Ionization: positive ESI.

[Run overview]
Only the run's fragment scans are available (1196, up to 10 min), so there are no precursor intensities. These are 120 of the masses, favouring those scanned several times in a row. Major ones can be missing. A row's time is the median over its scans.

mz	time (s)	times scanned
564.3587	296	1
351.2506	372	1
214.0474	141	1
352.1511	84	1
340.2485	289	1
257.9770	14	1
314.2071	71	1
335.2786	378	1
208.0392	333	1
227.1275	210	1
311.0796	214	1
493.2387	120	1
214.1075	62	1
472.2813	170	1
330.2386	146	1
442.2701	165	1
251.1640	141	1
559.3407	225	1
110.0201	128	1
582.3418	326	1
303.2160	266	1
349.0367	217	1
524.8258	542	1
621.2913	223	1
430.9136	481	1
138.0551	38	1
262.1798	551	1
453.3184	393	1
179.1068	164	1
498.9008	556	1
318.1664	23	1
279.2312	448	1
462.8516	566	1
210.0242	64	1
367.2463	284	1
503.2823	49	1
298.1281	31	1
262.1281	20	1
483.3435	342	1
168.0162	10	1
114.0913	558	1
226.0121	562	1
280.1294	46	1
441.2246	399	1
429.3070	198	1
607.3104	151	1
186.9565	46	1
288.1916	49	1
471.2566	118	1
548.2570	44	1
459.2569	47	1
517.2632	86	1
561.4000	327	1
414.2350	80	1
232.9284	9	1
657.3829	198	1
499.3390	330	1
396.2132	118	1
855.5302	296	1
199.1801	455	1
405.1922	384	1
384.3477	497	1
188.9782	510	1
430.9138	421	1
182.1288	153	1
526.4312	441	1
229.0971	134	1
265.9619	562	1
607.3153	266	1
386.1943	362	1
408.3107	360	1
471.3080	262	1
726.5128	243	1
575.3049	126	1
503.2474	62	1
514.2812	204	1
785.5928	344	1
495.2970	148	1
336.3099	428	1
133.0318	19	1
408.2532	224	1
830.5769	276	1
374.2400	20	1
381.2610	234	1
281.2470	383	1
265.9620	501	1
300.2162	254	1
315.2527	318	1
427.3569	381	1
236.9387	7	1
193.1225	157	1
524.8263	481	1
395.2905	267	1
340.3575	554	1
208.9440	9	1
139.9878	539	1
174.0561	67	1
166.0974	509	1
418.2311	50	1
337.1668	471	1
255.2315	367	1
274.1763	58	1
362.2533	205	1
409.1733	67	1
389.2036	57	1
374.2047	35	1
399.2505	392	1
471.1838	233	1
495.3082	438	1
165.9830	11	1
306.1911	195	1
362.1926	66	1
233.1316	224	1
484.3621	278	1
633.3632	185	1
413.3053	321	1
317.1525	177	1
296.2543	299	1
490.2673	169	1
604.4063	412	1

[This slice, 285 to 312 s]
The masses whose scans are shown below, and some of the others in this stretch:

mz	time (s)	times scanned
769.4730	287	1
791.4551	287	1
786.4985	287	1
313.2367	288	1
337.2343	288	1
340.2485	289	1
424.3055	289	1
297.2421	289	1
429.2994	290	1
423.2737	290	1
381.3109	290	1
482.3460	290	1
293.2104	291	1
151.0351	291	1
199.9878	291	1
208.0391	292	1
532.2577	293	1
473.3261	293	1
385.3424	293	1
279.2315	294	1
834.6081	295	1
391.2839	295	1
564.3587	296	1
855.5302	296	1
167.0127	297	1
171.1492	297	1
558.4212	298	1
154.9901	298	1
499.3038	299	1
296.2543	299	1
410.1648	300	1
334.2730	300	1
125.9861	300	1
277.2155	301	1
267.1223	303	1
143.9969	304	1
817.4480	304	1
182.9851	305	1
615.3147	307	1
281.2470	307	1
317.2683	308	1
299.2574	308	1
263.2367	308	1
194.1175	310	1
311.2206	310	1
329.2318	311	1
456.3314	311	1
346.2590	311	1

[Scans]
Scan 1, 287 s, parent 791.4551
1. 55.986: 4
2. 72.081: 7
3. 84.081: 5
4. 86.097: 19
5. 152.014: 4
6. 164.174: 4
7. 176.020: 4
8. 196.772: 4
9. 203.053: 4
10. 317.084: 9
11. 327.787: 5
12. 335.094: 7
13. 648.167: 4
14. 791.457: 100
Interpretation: By mass alone: 86.097 C5H12N+, 84.081 C5H10N+, 72.081 C4H10N+. Possible markers: 86.097 (leucine or isoleucine immonium), 84.081 (lysine or pipecolate immonium). No formula scored well. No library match.

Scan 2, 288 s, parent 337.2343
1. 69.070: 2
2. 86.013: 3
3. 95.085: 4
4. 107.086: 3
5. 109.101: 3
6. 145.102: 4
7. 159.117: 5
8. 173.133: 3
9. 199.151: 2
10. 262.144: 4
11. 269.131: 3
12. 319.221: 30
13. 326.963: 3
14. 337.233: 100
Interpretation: By mass alone: 109.101 C8H13+, 107.086 C8H11+, 95.085 C7H11+, 69.070 C5H9+. No formula scored well. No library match.

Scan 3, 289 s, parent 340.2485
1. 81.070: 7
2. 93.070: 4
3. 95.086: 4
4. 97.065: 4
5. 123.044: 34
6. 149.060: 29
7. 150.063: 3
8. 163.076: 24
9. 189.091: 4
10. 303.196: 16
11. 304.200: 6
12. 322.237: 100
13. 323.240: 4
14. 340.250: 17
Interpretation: Ion C19H34NO4+, likely [M+H]+ of C19H33NO4; structure open. A better scan would help confirm this.
Peak formulas, by exact mass: 340.250 C19H34NO4+ (precursor); 322.237 C19H32NO3+ (loss of H2O); 163.076 C10H11O2+; 149.060 C9H9O2+; 123.044 C7H7O2+; 95.086 C7H11+; 93.070 C7H9+; 81.070 C6H9+

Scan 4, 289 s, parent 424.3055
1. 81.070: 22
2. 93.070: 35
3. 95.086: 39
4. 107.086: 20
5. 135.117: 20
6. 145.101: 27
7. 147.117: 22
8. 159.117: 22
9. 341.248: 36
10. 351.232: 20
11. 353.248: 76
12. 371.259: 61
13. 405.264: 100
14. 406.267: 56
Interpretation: Ion C24H42NO5+, likely [M+NH4]+ of C24H38O5; structure open. A better scan would help confirm this.
Peak formulas, by exact mass: 371.259 C24H35O3+ (loss of 2 H2O + NH3); 353.248 C24H33O2+; 341.248 C23H33O2+; 159.117 C12H15+; 147.117 C11H15+; 145.101 C11H13+; 135.117 C10H15+; 107.086 C8H11+; 95.086 C7H11+; 93.070 C7H9+; 81.070 C6H9+

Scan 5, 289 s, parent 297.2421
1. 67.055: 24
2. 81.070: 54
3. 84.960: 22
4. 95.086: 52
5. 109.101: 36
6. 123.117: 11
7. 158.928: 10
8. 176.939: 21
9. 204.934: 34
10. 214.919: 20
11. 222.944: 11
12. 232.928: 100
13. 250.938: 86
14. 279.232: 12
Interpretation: Composition C18H33O3+; not identified further. A better scan would help confirm this. Some main peaks are unassigned, so the spectrum may be mixed.

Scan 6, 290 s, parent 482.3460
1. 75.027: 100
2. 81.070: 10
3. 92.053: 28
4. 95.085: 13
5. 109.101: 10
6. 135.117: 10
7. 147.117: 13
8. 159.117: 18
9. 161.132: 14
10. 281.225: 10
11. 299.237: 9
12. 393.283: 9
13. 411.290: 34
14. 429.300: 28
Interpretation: Composition C27H48NO6+; not identified further. A better scan would help confirm this. Some main peaks are unassigned, so the spectrum may be mixed.

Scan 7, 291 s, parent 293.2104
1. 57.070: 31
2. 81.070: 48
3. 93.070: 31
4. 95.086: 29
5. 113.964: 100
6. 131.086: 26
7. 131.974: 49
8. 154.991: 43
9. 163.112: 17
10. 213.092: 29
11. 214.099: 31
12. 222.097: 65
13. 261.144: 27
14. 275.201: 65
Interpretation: Ion formula probably C18H29O3+.
Peak formulas, by exact mass: 275.201 C18H27O2+ (loss of H2O); 163.112 C11H15O+ (loss of C7H14O2); 131.086 C10H11+ (loss of C8H18O3); 95.086 C7H11+ (loss of C11H18O3); 93.070 C7H9+; 81.070 C6H9+; 57.070 C4H9+

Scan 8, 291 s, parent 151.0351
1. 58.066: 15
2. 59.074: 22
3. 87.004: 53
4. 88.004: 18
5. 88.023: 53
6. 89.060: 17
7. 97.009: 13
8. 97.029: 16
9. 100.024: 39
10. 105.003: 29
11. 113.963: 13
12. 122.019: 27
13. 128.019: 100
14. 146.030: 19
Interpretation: Reads as magnesium adduct ion (MgC5H7N2O2+).

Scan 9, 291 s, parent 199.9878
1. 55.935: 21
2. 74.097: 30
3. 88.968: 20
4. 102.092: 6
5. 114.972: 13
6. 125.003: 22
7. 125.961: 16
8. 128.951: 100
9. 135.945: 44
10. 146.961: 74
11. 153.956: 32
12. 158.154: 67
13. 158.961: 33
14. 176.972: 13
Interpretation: Reads as iron adduct ion (FeC5H8N2O3+).

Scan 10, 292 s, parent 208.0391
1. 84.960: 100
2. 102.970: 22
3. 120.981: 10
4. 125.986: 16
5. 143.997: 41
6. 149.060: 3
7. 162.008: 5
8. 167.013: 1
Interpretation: Reads as calcium adduct ion (CaC7H10N3O2+).

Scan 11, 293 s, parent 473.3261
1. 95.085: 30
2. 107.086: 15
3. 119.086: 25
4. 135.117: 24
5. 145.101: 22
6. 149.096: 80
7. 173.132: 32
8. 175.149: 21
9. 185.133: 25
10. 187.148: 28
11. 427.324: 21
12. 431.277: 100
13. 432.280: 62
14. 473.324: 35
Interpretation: Ion C29H45O5+, likely [M+H]+ of C29H44O5; structure open.
Peak formulas, by exact mass: 473.324 C29H45O5+ (precursor); 187.148 C14H19+; 185.133 C14H17+; 175.149 C13H19+; 173.132 C13H17+; 149.096 C10H13O+; 145.101 C11H13+; 135.117 C10H15+; 119.086 C9H11+; 107.086 C8H11+; 95.085 C7H11+

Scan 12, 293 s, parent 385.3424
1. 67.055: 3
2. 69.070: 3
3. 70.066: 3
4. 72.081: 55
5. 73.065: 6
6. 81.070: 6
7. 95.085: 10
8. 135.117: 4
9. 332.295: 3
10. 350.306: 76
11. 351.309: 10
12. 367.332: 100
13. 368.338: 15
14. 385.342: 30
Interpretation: Ion C22H45N2O3+, likely [M+H]+ of C22H44N2O3; structure open.
Peak formulas, by exact mass: 385.342 C22H45N2O3+ (precursor); 367.332 C22H43N2O2+ (loss of H2O); 350.306 C22H40NO2+ (loss of H2O + NH3); 95.085 C7H11+; 81.070 C6H9+; 73.065 C4H9O+; 72.081 C4H10N+

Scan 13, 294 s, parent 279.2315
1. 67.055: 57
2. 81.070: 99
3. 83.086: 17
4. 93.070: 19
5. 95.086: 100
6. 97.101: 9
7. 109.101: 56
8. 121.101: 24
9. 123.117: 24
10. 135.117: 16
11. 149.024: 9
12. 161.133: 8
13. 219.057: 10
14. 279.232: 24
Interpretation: Composition C18H31O2+; not identified further. Likely class: Fatty Acyls.
Peak formulas, by exact mass: 279.232 C18H31O2+ (precursor); 161.133 C12H17+ (loss of C6H14O2); 135.117 C10H15+ (loss of C8H16O2); 123.117 C9H15+ (loss of C9H16O2); 121.101 C9H13+ (loss of C9H18O2); 109.101 C8H13+ (loss of C10H18O2); 97.101 C7H13+ (loss of C11H18O2); 95.086 C7H11+ (loss of C11H20O2); 93.070 C7H9+ (loss of C11H22O2); 83.086 C6H11+ (loss of C12H20O2); 81.070 C6H9+ (loss of C12H22O2); 67.055 C5H7+

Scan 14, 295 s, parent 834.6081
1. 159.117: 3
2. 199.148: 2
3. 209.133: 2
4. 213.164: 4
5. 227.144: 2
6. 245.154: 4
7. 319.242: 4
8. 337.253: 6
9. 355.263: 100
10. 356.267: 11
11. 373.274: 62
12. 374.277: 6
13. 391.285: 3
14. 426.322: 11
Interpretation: Composition C48H84NO10+; not identified further.
Peak formulas, by exact mass: 426.322 C24H44NO5+; 373.274 C24H37O3+; 355.263 C24H35O2+; 337.253 C24H33O+

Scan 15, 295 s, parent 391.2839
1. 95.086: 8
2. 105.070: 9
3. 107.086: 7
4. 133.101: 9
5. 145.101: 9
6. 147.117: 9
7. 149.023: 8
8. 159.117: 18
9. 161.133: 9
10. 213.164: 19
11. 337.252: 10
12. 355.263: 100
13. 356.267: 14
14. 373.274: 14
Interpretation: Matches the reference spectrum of cholic acid. Formula C24H40O5, ion [M+H-H2O]+, structure C12(C)CCC(O)CC1CC(O)C1C2CC(O)C2(C)C(C(C)CCC(=O)O)CCC12. Could also be Muricholic acid (CC(CCC(=O)O)C1CCC2C3C(O)C(O)C4CC(O)CCC4(C)C3CCC12C). Compound class: Lipids and lipid-like molecules / Steroids and steroid derivatives.
Peak formulas, by exact mass: 355.263 C24H35O2+ (loss of 2 H2O); 337.252 C24H33O+ (loss of 3 H2O); 213.164 C16H21+ (loss of C8H18O4); 161.133 C12H17+; 159.117 C12H15+; 147.117 C11H15+; 145.101 C11H13+; 133.101 C10H13+; 107.086 C8H11+; 105.070 C8H9+; 95.086 C7H11+

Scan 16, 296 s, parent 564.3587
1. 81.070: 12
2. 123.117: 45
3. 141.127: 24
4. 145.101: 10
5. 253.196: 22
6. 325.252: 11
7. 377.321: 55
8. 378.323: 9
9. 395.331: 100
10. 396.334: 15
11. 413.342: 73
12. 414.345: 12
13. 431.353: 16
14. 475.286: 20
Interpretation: Ion C28H54NO8S+, likely [M+NH4]+ of C28H50O8S; structure open.

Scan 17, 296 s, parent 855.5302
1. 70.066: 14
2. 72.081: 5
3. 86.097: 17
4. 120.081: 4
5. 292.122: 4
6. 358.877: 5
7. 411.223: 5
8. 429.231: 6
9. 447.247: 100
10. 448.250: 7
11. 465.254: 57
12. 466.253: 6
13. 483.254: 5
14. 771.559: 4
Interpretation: By mass alone: 86.097 C5H12N+, 72.081 C4H10N+, 70.066 C4H8N+. Possible markers: 86.097 (leucine or isoleucine immonium). No formula scored well. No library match.

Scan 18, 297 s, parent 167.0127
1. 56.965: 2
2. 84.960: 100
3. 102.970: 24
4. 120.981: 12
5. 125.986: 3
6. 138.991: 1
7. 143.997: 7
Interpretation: Reads as inorganic or metal-containing ion.

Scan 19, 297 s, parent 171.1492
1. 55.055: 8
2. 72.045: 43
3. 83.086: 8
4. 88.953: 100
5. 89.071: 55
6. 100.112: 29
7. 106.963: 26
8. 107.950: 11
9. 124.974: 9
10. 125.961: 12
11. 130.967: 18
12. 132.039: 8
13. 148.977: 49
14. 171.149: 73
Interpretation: Ion C9H19N2O+, likely [M+H]+ of C9H18N2O; structure open. Some main peaks are unassigned, so the spectrum may be mixed.

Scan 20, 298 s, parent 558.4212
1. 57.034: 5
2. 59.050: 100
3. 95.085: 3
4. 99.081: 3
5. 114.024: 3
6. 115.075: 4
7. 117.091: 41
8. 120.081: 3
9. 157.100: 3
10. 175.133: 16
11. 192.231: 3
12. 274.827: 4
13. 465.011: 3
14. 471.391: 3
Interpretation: [M+NH4]+ of C27H56O10, probably PPG (9), CC(O)COC(C)COC(C)COC(C)COC(C)COC(C)COC(C)COC(C)COC(C)CO. Likely class: Organooxygen compounds.
Possible structures for C27H56O10 [M+NH4]+ (probability): PPG (9), CC(O)COC(C)COC(C)COC(C)COC(C)COC(C)COC(C)COC(C)COC(C)CO, p=0.77; something else, p=0.23
Peak formulas, by exact mass: 175.133 C9H19O3+; 117.091 C6H13O2+; 115.075 C6H11O2+; 59.050 C3H7O+; 57.034 C3H5O+

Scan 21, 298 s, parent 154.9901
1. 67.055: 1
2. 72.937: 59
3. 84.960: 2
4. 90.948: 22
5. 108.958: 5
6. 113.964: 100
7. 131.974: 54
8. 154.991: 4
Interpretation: Reads as inorganic or metal-containing ion.

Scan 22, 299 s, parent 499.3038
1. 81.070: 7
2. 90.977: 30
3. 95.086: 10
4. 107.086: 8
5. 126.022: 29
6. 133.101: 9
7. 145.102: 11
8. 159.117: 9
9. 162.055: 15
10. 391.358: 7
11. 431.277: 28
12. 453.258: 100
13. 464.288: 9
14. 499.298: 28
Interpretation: Ion formula probably C28H44NaO6+. This spectrum alone may not be enough to confirm it.

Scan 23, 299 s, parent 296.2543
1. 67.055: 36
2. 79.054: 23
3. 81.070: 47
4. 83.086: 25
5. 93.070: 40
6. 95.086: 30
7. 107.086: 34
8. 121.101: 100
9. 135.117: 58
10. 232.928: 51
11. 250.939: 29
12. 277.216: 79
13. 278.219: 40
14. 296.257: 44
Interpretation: Reads as inorganic or metal-containing ion. A better scan would help confirm this.

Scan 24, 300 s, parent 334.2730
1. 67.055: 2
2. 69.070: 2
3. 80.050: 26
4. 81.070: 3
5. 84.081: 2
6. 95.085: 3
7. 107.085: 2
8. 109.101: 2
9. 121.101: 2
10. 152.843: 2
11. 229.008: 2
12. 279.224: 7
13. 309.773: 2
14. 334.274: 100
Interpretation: Ion formula probably C21H36NO2+.
Peak formulas, by exact mass: 334.274 C21H36NO2+ (precursor); 121.101 C9H13+; 109.101 C8H13+; 107.085 C8H11+; 95.085 C7H11+; 84.081 C5H10N+; 81.070 C6H9+; 80.050 C5H6N+; 69.070 C5H9+; 67.055 C5H7+

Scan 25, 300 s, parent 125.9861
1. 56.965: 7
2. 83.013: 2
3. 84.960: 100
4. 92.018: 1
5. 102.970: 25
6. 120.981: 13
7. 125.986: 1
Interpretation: Reads as calcium adduct ion (CaC3H4NO2+).

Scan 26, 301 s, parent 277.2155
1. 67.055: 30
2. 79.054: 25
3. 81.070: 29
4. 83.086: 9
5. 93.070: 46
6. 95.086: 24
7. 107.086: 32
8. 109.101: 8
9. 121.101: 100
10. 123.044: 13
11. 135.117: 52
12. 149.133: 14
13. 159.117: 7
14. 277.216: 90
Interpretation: Composition C18H29O2+; not identified further. Likely class: Fatty Acyls.
Peak formulas, by exact mass: 277.216 C18H29O2+ (precursor); 159.117 C12H15+ (loss of C6H14O2); 149.133 C11H17+ (loss of C7H12O2); 135.117 C10H15+ (loss of C8H14O2); 123.044 C7H7O2+ (loss of C11H22); 121.101 C9H13+ (loss of C9H16O2); 109.101 C8H13+ (loss of C10H16O2); 107.086 C8H11+ (loss of C10H18O2); 95.086 C7H11+ (loss of C11H18O2); 93.070 C7H9+ (loss of C11H20O2); 83.086 C6H11+ (loss of C12H18O2); 81.070 C6H9+ (loss of C12H20O2); 79.054 C6H7+ (loss of C12H22O2); 67.055 C5H7+

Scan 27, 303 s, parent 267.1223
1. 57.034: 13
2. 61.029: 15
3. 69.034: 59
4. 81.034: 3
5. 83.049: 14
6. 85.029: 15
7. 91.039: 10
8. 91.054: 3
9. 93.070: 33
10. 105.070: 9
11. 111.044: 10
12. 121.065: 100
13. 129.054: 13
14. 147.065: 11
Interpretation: Composition C14H19O5+; not identified further.
Possible structures for C14H20O6 [M+H-H2O]+ (probability): Cc1ccc(C2OC(CO)C(O)C(C(O)CO)O2)cc1, p=0.06; Cc1ccc(C2OCC(O)C(C(O)C(O)CO)O2)cc1, p=0.06; something else, p=0.88
Peak formulas, by exact mass: 147.065 C6H11O4+ (loss of C8H8O); 129.054 C6H9O3+ (loss of C8H10O2); 121.065 C8H9O+ (loss of C6H10O4); 111.044 C6H7O2+ (loss of C8H12O3); 105.070 C8H9+ (loss of C6H10O5); 93.070 C7H9+ (loss of C7H10O5); 91.039 C3H7O3+ (loss of C11H12O2); 85.029 C4H5O2+ (loss of C10H14O3); 83.049 C5H7O+ (loss of C9H12O4); 69.034 C4H5O+ (loss of C10H14O4); 61.029 C2H5O2+; 57.034 C3H5O+

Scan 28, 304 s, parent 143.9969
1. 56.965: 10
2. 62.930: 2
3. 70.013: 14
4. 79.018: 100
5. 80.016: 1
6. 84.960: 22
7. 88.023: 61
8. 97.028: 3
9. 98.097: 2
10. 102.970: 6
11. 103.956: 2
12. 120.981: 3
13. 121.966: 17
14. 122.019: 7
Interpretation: Reads as inorganic or metal-containing ion. A better scan would help confirm this.

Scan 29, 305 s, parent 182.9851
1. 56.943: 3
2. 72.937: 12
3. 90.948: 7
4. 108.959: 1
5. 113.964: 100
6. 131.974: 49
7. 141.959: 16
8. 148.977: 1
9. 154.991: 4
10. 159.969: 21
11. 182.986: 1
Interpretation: Reads as inorganic or metal-containing ion.

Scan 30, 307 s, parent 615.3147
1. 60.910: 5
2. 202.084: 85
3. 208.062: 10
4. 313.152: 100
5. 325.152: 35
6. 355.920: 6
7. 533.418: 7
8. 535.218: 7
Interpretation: [M+Na]+ of C33H44N4O6, probably Urobilinogen, CCC1=C(C)C(Cc2[nH]c(Cc3[nH]c(CC4NC(=O)C(C)=C4CC)c(C)c3CCC(=O)O)c(CCC(=O)O)c2C)NC1=O. Likely class: Tetrapyrroles and derivatives.
Possible structures for C33H44N4O6 [M+Na]+ (probability): Urobilinogen, CCC1=C(C)C(Cc2[nH]c(Cc3[nH]c(CC4NC(=O)C(C)=C4CC)c(C)c3CCC(=O)O)c(CCC(=O)O)c2C)NC1=O, p=0.72; CCC1=C(C)C(Cc2[nH]c(Cc3[nH]c(CC4NC(=O)C(CC)=C4C)c(C)c3CCC(=O)O)c(CCC(=O)O)c2C)NC1=O, p=0.08; something else, p=0.20
Peak formulas, by exact mass: 208.062 C11H9N2NaO+•; 202.084 C10H13NNaO2+

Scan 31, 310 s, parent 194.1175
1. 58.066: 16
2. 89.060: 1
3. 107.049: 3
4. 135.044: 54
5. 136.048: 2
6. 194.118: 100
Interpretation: Tentatively (4-carboxyphenyl)methyl-trimethylazanium, C[N+](C)(C)Cc1ccc(C(=O)O)cc1 (C11H16NO2, [M]+).
Possible structures for C11H16NO2 [M]+ (probability): (4-carboxyphenyl)methyl-trimethylazanium, C[N+](C)(C)Cc1ccc(C(=O)O)cc1, p=0.58; (3-carboxyphenyl)methyl-trimethylazanium, C[N+](C)(C)Cc1cccc(C(=O)O)c1, p=0.06; something else, p=0.36
Peak formulas, by exact mass: 194.118 C11H16NO2+ (precursor); 135.044 C8H7O2+ (loss of C3H9N); 107.049 C7H7O+ (loss of C4H9NO); 58.066 C3H8N+ (loss of C8H8O2)

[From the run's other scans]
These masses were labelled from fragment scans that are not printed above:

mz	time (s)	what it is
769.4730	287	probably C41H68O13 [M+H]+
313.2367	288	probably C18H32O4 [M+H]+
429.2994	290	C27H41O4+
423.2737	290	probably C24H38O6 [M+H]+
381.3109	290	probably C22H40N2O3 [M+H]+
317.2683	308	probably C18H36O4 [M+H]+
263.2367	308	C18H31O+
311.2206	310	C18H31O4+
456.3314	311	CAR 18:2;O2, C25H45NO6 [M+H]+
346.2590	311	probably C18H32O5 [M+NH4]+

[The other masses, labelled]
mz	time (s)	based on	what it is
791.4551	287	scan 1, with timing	probably [M+Na]+ of the molecule that gives 769.4730 (C41H68O13)
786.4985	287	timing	probably [M+NH4]+ of the molecule that gives 769.4730 (C41H68O13)
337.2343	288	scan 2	unlabelled
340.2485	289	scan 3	probably C19H33NO4 [M+H]+
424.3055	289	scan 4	probably C24H38O5 [M+NH4]+
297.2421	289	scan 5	probably C18H33O3+ (the spectrum may be mixed)
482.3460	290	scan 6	probably C27H48NO6+ (the spectrum may be mixed)
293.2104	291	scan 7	tentatively C18H29O3+
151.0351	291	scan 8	probably a magnesium adduct ion
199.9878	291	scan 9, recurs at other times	probably an iron adduct ion (perhaps background, or a peak's tail)
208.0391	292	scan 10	probably a calcium adduct ion
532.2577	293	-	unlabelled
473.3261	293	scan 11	probably C29H44O5 [M+H]+
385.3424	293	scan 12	probably C22H44N2O3 [M+H]+
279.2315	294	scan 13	C18H31O2+
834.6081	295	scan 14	C48H84NO10+
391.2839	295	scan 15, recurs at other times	putatively cholic acid or an isomer, C24H40O5 [M+H-H2O]+ (perhaps background, or a peak's tail)
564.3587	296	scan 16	probably C28H50O8S [M+NH4]+
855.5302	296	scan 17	unlabelled
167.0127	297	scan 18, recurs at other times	probably an inorganic or metal-containing ion (perhaps background, or a peak's tail)
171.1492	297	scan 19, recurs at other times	probably C9H18N2O [M+H]+ (the spectrum may be mixed) (perhaps background, or a peak's tail)
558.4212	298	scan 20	likely PPG (9), C27H56O10 [M+NH4]+, usually a lab contaminant
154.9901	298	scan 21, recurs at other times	probably an inorganic or metal-containing ion (perhaps background, or a peak's tail)
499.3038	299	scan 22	tentatively C28H44NaO6+
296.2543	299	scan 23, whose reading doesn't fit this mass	unlabelled
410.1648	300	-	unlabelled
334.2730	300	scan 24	tentatively C21H36NO2+
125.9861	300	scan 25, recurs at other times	probably a calcium adduct ion (perhaps background, or a peak's tail)
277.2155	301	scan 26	C18H29O2+
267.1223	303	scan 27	C14H19O5+
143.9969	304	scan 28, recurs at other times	probably an inorganic or metal-containing ion (perhaps background, or a peak's tail)
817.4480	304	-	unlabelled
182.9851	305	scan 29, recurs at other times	probably an inorganic or metal-containing ion (perhaps background, or a peak's tail)
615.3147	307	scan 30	likely Urobilinogen, C33H44N4O6 [M+Na]+
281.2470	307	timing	probably [M+H-2H2O]+ of the molecule that gives 317.2683 (C18H36O4)
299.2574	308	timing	probably [M+H-H2O]+ of the molecule that gives 317.2683 (C18H36O4)
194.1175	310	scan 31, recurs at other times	tentatively (4-carboxyphenyl)methyl-trimethylazanium, C11H16NO2 [M]+, usually a lab contaminant (perhaps background, or a peak's tail)
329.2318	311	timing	probably [M+H]+ of the molecule that gives 346.2590 (C18H32O5)

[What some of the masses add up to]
- At 287 s, 3 masses probably come from one molecule, C41H68O13: 769.4730 [M+H]+, 791.4551 [M+Na]+ and 786.4985 [M+NH4]+.
- At 308 s, 3 masses probably come from one molecule, C18H36O4: 317.2683 [M+H]+, 299.2574 [M+H-H2O]+ and 281.2470 [M+H-2H2O]+.
- At 311 s, 2 masses probably come from one molecule, C18H32O5: 346.2590 [M+NH4]+ and 329.2318 [M+H]+.